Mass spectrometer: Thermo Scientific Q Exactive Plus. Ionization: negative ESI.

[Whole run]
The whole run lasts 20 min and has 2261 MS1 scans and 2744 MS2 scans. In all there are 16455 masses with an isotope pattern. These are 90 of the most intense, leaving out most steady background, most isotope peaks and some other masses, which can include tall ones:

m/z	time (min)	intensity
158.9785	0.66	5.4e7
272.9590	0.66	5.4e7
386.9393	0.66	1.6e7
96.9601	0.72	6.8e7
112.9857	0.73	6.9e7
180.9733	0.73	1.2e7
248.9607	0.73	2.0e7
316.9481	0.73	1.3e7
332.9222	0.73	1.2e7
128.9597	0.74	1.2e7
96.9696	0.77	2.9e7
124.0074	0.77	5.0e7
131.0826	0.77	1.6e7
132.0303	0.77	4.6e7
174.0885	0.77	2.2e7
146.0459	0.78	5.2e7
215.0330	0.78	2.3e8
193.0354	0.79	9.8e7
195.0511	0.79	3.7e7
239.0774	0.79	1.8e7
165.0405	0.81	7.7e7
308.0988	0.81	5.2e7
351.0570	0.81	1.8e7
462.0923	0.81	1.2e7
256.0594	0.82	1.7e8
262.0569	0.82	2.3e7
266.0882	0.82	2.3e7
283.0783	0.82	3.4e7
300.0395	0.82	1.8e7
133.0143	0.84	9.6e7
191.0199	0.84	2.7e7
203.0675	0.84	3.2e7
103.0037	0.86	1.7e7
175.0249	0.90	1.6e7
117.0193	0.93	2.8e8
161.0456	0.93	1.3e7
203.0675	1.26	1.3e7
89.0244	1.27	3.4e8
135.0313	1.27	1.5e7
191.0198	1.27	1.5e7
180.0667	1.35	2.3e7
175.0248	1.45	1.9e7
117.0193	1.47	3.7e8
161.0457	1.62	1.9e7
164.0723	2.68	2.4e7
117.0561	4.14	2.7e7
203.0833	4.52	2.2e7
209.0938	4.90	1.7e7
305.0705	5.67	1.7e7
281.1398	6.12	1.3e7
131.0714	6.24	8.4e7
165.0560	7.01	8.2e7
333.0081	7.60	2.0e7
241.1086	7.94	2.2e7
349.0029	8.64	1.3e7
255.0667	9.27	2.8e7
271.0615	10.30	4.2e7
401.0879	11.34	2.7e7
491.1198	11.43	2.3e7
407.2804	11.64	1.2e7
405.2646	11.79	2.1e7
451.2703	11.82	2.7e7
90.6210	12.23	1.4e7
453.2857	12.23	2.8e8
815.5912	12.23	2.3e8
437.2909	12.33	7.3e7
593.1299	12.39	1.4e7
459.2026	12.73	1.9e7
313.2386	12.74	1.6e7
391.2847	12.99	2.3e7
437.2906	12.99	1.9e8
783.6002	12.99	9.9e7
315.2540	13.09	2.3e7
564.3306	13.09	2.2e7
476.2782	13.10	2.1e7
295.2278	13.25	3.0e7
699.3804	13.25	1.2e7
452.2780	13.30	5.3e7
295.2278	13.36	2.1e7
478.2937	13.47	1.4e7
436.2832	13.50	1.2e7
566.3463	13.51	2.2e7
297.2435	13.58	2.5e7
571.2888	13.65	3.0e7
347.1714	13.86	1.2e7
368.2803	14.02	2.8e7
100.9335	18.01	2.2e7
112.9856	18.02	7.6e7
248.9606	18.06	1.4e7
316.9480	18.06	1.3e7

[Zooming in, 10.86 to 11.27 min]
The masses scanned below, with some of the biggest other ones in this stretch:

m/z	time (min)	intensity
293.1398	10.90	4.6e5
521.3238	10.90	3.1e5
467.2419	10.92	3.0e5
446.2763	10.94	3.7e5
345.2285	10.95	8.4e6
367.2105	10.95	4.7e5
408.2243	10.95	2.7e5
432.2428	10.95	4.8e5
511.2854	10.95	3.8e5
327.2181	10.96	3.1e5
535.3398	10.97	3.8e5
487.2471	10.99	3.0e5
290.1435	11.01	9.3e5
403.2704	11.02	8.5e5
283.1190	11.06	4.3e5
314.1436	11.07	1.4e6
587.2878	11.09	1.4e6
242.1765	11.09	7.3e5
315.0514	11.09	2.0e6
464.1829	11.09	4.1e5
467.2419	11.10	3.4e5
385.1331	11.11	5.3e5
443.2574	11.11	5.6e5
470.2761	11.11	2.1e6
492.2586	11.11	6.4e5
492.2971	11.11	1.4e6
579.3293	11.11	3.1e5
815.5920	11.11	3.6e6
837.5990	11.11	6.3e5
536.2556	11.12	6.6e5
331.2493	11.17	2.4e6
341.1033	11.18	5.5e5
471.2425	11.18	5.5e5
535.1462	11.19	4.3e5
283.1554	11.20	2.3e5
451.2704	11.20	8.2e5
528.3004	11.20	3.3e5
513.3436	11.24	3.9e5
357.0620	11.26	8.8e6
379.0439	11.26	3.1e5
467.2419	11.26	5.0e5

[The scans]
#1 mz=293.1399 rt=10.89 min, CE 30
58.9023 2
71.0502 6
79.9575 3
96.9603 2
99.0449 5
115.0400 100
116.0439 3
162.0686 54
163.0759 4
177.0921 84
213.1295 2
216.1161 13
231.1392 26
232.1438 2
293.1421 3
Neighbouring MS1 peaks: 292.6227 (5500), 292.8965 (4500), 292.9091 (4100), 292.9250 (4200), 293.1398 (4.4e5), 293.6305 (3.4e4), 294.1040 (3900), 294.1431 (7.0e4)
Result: Ion formula C16H21O5-; adduct and structure open. Estimated probability 1.00.
Peaks: 293.1421: precursor; 231.1392: C15H19O2- (loss of CH2O3); 216.1161: C14H16O2-•; 177.0921: C11H13O2- (loss of C5H8O3); 162.0686: C10H10O2-•; 115.0400: C5H7O3- (loss of C11H14O2); 99.0449: C5H7O2- (loss of C11H14O3); 71.0502: C4H7O-

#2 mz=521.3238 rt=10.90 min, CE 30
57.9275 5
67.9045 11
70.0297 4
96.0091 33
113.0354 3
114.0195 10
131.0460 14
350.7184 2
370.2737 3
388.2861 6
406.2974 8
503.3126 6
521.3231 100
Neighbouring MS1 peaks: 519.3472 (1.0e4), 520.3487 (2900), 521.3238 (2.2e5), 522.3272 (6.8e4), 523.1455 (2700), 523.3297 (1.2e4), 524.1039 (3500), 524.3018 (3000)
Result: Ion formula C28H45N2O7-; adduct and structure open. Estimated probability 1.00. Class: Steroids and steroid derivatives.
Peaks: 521.3231: precursor; 503.3126: C28H43N2O6- (loss of H2O); 406.2974: C24H40NO4- (loss of C4H5NO3); 388.2861: C24H38NO3- (loss of C4H7NO4); 370.2737: C24H36NO2- (loss of C4H9NO5); 131.0460: C4H7N2O3-; 114.0195: C4H4NO3-; 113.0354: C4H5N2O2-; 96.0091: C4H2NO2-; 70.0297: C3H4NO-

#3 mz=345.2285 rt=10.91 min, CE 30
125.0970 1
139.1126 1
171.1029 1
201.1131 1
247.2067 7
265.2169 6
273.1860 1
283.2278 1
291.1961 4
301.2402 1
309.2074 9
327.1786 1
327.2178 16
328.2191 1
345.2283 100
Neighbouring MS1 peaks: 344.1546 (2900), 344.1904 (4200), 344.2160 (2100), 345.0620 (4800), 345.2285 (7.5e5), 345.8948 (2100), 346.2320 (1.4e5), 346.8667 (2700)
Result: Ion formula C18H33O6-; adduct and structure open. Estimated probability 1.00. Class: Fatty Acyls.
Peaks: 345.2283: precursor; 327.2178: C18H31O5- (loss of H2O); 309.2074: C18H29O4- (loss of 2 H2O); 301.2402: C17H33O4- (loss of CO2); 291.1961: C18H27O3- (loss of 3 H2O); 283.2278: C17H31O3- (loss of CH2O3); 265.2169: C17H29O2- (loss of CH4O4); 247.2067: C17H27O-; 171.1029: C9H15O3- (loss of C9H18O3); 139.1126: C9H15O-; 125.0970: C8H13O-

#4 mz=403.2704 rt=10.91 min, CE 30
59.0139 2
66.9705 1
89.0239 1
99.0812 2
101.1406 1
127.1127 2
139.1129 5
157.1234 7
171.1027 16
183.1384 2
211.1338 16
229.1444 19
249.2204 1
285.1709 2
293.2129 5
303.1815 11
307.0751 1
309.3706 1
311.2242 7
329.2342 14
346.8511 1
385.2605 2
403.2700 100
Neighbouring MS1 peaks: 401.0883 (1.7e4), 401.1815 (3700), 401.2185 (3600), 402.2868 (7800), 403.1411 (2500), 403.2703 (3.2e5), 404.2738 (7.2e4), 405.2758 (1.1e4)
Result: Ion formula C21H39O7-; adduct and structure open. Estimated probability 1.00.
Peaks: 403.2700: precursor; 385.2605: C21H37O6- (loss of H2O); 329.2342: C18H33O5- (loss of C3H6O2); 311.2242: C18H31O4- (loss of C3H8O3); 303.1815: C15H27O6- (loss of C6H12O); 293.2129: C18H29O3-; 285.1709: C15H25O5- (loss of C6H14O2); 229.1444: C12H21O4- (loss of C9H18O3); 211.1338: C12H19O3- (loss of C9H20O4); 183.1384: C11H19O2-; 171.1027: C9H15O3-; 157.1234: C9H17O2-; 139.1129: C9H15O-; 127.1127: C8H15O-; 99.0812: C6H11O-; 89.0239: C3H5O3-; 59.0139: C2H3O2-

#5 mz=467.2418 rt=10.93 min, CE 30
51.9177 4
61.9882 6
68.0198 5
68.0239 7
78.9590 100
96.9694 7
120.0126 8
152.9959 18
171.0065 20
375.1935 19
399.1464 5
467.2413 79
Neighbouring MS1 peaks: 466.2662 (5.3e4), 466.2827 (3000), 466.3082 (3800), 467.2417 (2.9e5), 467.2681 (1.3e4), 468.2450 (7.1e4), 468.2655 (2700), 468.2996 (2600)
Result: Likely formula C21H41O9P ([M-H]-, ion C21H40O9P-). Estimated probability 0.70.
Peaks: 467.2413: precursor; 375.1935: C18H32O6P- (loss of C3H8O3); 171.0065: C3H8O6P-; 152.9959: C3H6O5P-; 96.9694: H2O4P-; 78.9590: O3P-

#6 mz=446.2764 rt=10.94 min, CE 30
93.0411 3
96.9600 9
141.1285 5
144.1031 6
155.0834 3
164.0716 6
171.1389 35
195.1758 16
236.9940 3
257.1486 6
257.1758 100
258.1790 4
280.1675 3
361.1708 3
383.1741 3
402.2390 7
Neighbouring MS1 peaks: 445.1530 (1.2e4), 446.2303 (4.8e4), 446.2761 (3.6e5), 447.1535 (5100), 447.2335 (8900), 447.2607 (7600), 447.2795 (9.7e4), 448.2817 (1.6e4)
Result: Likely formula C21H39NO6 ([M+HCOO]-, ion C22H40NO8-). Estimated probability 0.76.
Peaks: 257.1758: C14H25O4- (loss of C8H15NO4); 195.1758: C13H23O-; 171.1389: C10H19O2-; 164.0716: C9H10NO2-; 144.1031: C7H14NO2-; 141.1285: C9H17O-

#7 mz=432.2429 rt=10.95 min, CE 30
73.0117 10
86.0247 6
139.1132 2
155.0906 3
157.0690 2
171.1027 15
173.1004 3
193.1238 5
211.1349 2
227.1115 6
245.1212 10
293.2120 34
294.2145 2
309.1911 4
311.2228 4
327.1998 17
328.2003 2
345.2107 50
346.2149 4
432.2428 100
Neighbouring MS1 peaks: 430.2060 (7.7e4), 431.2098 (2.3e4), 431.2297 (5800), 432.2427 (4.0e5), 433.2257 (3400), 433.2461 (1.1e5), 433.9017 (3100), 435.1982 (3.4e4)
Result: Best ion formula, uncertain: C21H38NO6S-. Estimated probability 0.51.
Peaks: 432.2428: precursor; 345.2107: C18H33O4S- (loss of C3H5NO2); 327.1998: C18H31O3S- (loss of C3H7NO3); 311.2228: C18H31O4- (loss of C3H7NO2S); 309.1911: C18H29O2S- (loss of C3H9NO4); 293.2120: C18H29O3- (loss of C3H9NO3S); 245.1212: C12H21O3S- (loss of C9H17NO3); 227.1115: C12H19O2S-; 211.1349: C12H19O3-; 193.1238: C12H17O2-; 173.1004: C9H17OS-; 171.1027: C9H15O3-; 157.0690: C8H13OS-; 155.0906: C9H15S-; 139.1132: C9H15O-; 86.0247: C3H4NO2-; 73.0117: C3H5S-

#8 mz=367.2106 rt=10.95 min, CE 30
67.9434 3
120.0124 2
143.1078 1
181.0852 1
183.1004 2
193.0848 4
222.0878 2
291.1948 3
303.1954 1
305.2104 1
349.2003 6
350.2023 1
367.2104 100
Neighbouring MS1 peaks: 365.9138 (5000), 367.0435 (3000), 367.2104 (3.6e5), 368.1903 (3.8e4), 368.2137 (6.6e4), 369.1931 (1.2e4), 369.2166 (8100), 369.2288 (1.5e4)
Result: Appears at about the same time as scan 3, and the two masses fit one molecule, C18H34O6, as [M-H]- there and [M+Na-2H]- here. The ion is then C18H32NaO6-.
Peaks: 367.2104: precursor; 349.2003: C18H30NaO5- (loss of H2O); 305.2104: C17H30NaO3- (loss of CH2O3); 303.1954: C17H28NaO3- (loss of CH2O2 + H2O); 291.1948: C16H28NaO3- (loss of C2H4O3); 193.0848: C9H14NaO3- (loss of C9H18O3); 183.1004: C8H16NaO3- (loss of C10H16O3); 181.0852: C8H14NaO3- (loss of C10H18O3); 143.1078: C8H15O2-

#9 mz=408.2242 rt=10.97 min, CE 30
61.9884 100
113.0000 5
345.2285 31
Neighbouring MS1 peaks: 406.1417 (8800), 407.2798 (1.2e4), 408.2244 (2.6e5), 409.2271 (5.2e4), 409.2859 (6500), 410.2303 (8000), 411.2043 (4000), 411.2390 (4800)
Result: Comes out with scan 3, and the two masses fit one molecule, C18H34O6, as [M-H]- there and [M+NO3]- here. That would make the ion C18H34NO9-.

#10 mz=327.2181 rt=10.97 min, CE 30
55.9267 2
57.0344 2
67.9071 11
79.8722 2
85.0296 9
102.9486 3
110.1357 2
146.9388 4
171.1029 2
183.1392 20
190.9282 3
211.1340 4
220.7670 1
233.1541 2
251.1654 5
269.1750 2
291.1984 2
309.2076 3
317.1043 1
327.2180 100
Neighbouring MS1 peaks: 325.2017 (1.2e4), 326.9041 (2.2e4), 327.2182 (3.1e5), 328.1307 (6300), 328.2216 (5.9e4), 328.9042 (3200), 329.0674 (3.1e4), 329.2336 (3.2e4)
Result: Elutes with scan 3, which has this ion among its fragments, so it may be a piece broken off in the ion source. From this scan alone: Tentatively the lipid FA 18:2;O3 (C18H32O5, [M-H]-). Estimated probability 0.51.
Peaks: 327.2180: precursor; 309.2076: C18H29O4- (loss of H2O); 269.1750: C15H25O4- (loss of C3H6O); 251.1654: C15H23O3- (loss of C3H8O2); 233.1541: C15H21O2-; 211.1340: C12H19O3- (loss of C6H12O2); 183.1392: C11H19O2- (loss of C7H12O3); 171.1029: C9H15O3- (loss of C9H16O2); 85.0296: C4H5O2-; 57.0344: C3H5O-

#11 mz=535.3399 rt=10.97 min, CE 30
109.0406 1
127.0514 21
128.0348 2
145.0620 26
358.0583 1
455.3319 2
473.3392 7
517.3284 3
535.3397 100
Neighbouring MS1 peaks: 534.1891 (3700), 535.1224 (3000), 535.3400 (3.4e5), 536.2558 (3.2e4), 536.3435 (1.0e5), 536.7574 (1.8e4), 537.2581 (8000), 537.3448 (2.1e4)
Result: Putatively Gln-CA (C29H48N2O7, [M-H]-): CC(CCC(=O)NC(CCC(N)=O)C(=O)O)C1CCC2C3C(O)CC4CC(O)CCC4(C)C3CC(O)C12C Ambiguous: Gln-aMCA (CC(CCC(=O)NC(CCC(N)=O)C(=O)O)C1CCC2C3C(O)C(O)C4CC(O)CCC4(C)C3CCC12C) fits too.
Peaks: 535.3397: precursor; 517.3284: C29H45N2O6- (loss of H2O); 473.3392: C28H45N2O4- (loss of CH2O3); 145.0620: C5H9N2O3-; 128.0348: C5H6NO3-; 127.0514: C5H7N2O2-; 109.0406: C5H5N2O-

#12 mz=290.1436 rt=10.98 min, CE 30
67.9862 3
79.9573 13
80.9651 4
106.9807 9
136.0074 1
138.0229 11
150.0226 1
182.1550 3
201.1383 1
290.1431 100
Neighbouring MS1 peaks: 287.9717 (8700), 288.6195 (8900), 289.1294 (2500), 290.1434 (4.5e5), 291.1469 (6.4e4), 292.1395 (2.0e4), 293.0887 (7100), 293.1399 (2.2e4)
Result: Likely formula C13H25NO4S ([M-H]-, ion C13H24NO4S-). Estimated probability 0.97.
Peaks: 290.1431: precursor; 182.1550: C11H20NO- (loss of C2H4O3S); 150.0226: C4H8NO3S- (loss of C9H16O); 138.0229: C3H8NO3S- (loss of C10H16O); 136.0074: C3H6NO3S- (loss of C10H18O); 106.9807: C2H3O3S- (loss of C11H21NO); 80.9651: HO3S-

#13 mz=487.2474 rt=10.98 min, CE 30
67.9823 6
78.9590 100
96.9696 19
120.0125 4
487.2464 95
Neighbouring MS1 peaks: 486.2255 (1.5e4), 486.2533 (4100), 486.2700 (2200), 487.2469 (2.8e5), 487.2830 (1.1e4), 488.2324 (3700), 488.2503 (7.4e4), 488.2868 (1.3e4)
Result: Best ion formula, uncertain: C24H40O8P-. Estimated probability 0.69.
Possible structures for C24H41O8P [M-H]- (probability): 34% CC(CCC(=O)O)C1CCC2C3C(O)CC4CC(O)(OP(=O)(O)O)CCC4(C)C3CCC12C; 11% CC(CCC(=O)O)C1CCC2C3C(O)CC4CC(OP(=O)(O)O)CCC4(C)C3CC(O)C12C; 9% CC(CCC(=O)OP(=O)(O)O)C1CCC2C3C(O)CC4CC(O)CCC4(C)C3CC(O)C12C; 7% CC(CCC(=O)O)C1CCC2C3C(CCC12C)C1(C)CCC(O)CC1CC3(O)OP(=O)(O)O; 39% other
Peaks: 487.2464: precursor; 96.9696: H2O4P-; 78.9590: O3P-

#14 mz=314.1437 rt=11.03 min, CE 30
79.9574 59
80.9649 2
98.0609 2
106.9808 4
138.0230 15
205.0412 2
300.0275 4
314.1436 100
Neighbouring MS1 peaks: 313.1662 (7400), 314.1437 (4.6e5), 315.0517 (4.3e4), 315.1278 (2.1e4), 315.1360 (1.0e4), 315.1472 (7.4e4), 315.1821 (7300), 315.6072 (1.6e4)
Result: Likely formula C15H25NO4S ([M-H]-, ion C15H24NO4S-). Estimated probability 1.00. Class: Organic sulfonic acids and derivatives.
Possible structures for C15H25NO4S [M-H]- (probability): 15% CCC=CCC=CCCC=CC(=O)N(C)CCS(=O)(=O)O (in silico); 85% other
Peaks: 314.1436: precursor; 138.0230: C3H8NO3S- (loss of C12H16O); 106.9808: C2H3O3S-

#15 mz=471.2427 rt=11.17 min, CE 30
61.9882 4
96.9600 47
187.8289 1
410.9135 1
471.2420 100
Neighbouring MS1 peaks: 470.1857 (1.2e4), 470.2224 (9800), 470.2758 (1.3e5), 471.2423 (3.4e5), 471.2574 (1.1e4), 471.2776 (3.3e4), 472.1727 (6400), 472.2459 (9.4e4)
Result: Likely formula C24H40O7S ([M-H]-, ion C24H39O7S-). Estimated probability 0.85.
Possible structures for C24H40O7S [M-H]- (probability): 20% Ursodeoxycholic acid 3-sulfate, CC(CCC(=O)O)C1CCC2C3C(O)CC4CC(OS(=O)(=O)O)CCC4(C)C3CCC12C; 8% Chenodeoxycholic acid sulfate, CC(CCC(=O)O)C1CCC2C3C(OS(=O)(=O)O)CC4CC(O)CCC4(C)C3CCC12C; 7% deoxycholic acid sulfate, CC(CCC(=O)OS(=O)(=O)O)C1CCC2C3C(O)CC4CCCCC4(C)C3CC(O)C12C; 4% CC(CCC(=O)O)C1CCC2C3CCC4CC(OS(=O)(=O)O)CCC4(C)C3CC(O)C12C; 61% other
Peaks: 471.2420: precursor; 96.9600: HO4S-

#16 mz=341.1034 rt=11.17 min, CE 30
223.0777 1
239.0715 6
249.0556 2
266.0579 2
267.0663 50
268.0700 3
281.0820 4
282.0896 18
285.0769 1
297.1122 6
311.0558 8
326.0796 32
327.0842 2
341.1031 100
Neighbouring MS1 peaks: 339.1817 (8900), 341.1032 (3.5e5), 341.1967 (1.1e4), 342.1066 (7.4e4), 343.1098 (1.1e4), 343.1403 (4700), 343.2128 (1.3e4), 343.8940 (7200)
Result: Ion formula C19H17O6-; adduct and structure open. Estimated probability 1.00. Class: Stilbenes.
Peaks: 341.1031: precursor; 326.0796: C18H14O6-•; 311.0558: C17H11O6- (loss of C2H6); 297.1122: C18H17O4- (loss of CO2); 282.0896: C17H14O4-•; 281.0820: C17H13O4- (loss of C2H4O2); 267.0663: C16H11O4- (loss of C3H6O2); 249.0556: C16H9O3- (loss of C3H8O3); 239.0715: C15H11O3- (loss of C4H6O3)

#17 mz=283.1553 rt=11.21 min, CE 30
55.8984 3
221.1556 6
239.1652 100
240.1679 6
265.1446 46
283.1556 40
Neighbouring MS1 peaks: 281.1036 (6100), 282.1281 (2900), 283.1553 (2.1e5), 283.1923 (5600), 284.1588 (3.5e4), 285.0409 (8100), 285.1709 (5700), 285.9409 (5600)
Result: Likely formula C15H24O5 ([M-H]-, ion C15H23O5-). Estimated probability 0.99.
Possible structures for C15H24O5 [M-H]- (probability): 29% Dayaolingzhilactone A, CC1=C(C)C(O)(CCCCCCCCC(=O)O)OC1=O; 17% CC1CCC2(C(C)C(=O)O)OC2C(C)C1CCC(=O)O; 54% other
Peaks: 283.1556: precursor; 265.1446: C15H21O4- (loss of H2O); 239.1652: C14H23O3- (loss of CO2); 221.1556: C14H21O2- (loss of CH2O3)

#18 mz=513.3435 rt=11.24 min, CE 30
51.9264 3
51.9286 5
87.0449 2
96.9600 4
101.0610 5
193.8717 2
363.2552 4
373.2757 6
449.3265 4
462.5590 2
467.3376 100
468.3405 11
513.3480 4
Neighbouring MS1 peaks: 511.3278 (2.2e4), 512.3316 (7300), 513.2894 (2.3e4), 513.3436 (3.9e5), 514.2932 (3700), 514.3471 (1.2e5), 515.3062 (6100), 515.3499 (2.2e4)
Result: Ion formula C28H49O8-; adduct and structure open. Estimated probability 1.00.
Peaks: 513.3480: precursor; 467.3376: C27H47O6- (loss of CH2O2); 449.3265: C27H45O5- (loss of CH2O2 + H2O); 363.2552: C22H35O4- (loss of C6H14O4); 101.0610: C5H9O2-

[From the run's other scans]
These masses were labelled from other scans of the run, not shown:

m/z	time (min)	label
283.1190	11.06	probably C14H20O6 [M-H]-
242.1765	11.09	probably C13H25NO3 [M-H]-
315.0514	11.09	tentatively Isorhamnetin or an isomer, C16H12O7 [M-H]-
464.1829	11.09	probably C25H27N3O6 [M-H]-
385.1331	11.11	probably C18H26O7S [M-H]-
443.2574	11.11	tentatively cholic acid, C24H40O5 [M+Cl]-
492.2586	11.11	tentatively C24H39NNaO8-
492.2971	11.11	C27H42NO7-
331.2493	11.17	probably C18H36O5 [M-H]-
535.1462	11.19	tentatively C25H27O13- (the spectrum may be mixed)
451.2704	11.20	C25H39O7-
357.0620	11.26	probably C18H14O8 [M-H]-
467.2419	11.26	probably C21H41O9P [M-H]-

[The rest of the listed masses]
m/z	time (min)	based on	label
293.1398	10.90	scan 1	C16H21O5-
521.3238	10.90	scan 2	C28H45N2O7-
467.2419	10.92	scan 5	probably C21H41O9P [M-H]-
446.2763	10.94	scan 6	probably C21H39NO6 [M+HCOO]-
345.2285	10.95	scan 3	C18H33O6-, which with 408.2243 and 367.2105 fits [M-H]- of C18H34O6
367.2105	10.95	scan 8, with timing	probably [M+Na-2H]- of the molecule that gives 345.2285 (C18H34O6)
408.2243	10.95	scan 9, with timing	probably [M+NO3]- of the molecule that gives 345.2285 (C18H34O6)
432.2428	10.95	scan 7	tentatively C21H38NO6S-
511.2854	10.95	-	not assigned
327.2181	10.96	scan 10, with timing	tentatively FA 18:2;O3, C18H32O5 [M-H]-, though it may just be an in-source fragment of the molecule that gives 345.2285 (C18H34O6)
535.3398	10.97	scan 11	putatively Gln-CA or an isomer, C29H48N2O7 [M-H]-
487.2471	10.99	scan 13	tentatively C24H40O8P-
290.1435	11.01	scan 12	probably C13H25NO4S [M-H]-
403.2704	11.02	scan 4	C21H39O7-
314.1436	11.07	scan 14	probably C15H25NO4S [M-H]-
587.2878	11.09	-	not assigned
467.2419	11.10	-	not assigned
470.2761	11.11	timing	probably [M+NO3]- of the molecule that gives 443.2574 (tentatively cholic acid)
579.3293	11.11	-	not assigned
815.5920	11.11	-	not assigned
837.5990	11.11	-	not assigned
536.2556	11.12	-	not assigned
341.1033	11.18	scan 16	C19H17O6-
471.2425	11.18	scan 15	probably C24H40O7S [M-H]-
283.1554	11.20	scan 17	probably C15H24O5 [M-H]-
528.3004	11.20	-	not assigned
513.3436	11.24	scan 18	C28H49O8-
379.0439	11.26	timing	probably [M+Na-2H]- of the molecule that gives 357.0620 (C18H14O8)

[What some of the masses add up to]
- At 10.95 min, 3 masses probably come from one molecule, C18H34O6: 345.2285 [M-H]-, 408.2243 [M+NO3]- and 367.2105 [M+Na-2H]-.
- At 11.11 min, 2 masses probably come from one molecule, tentatively cholic acid (C24H40O5): 443.2574 [M+Cl]- and 470.2761 [M+NO3]-.
- At 11.26 min, 2 masses probably come from one molecule, C18H14O8: 357.0620 [M-H]- and 379.0439 [M+Na-2H]-.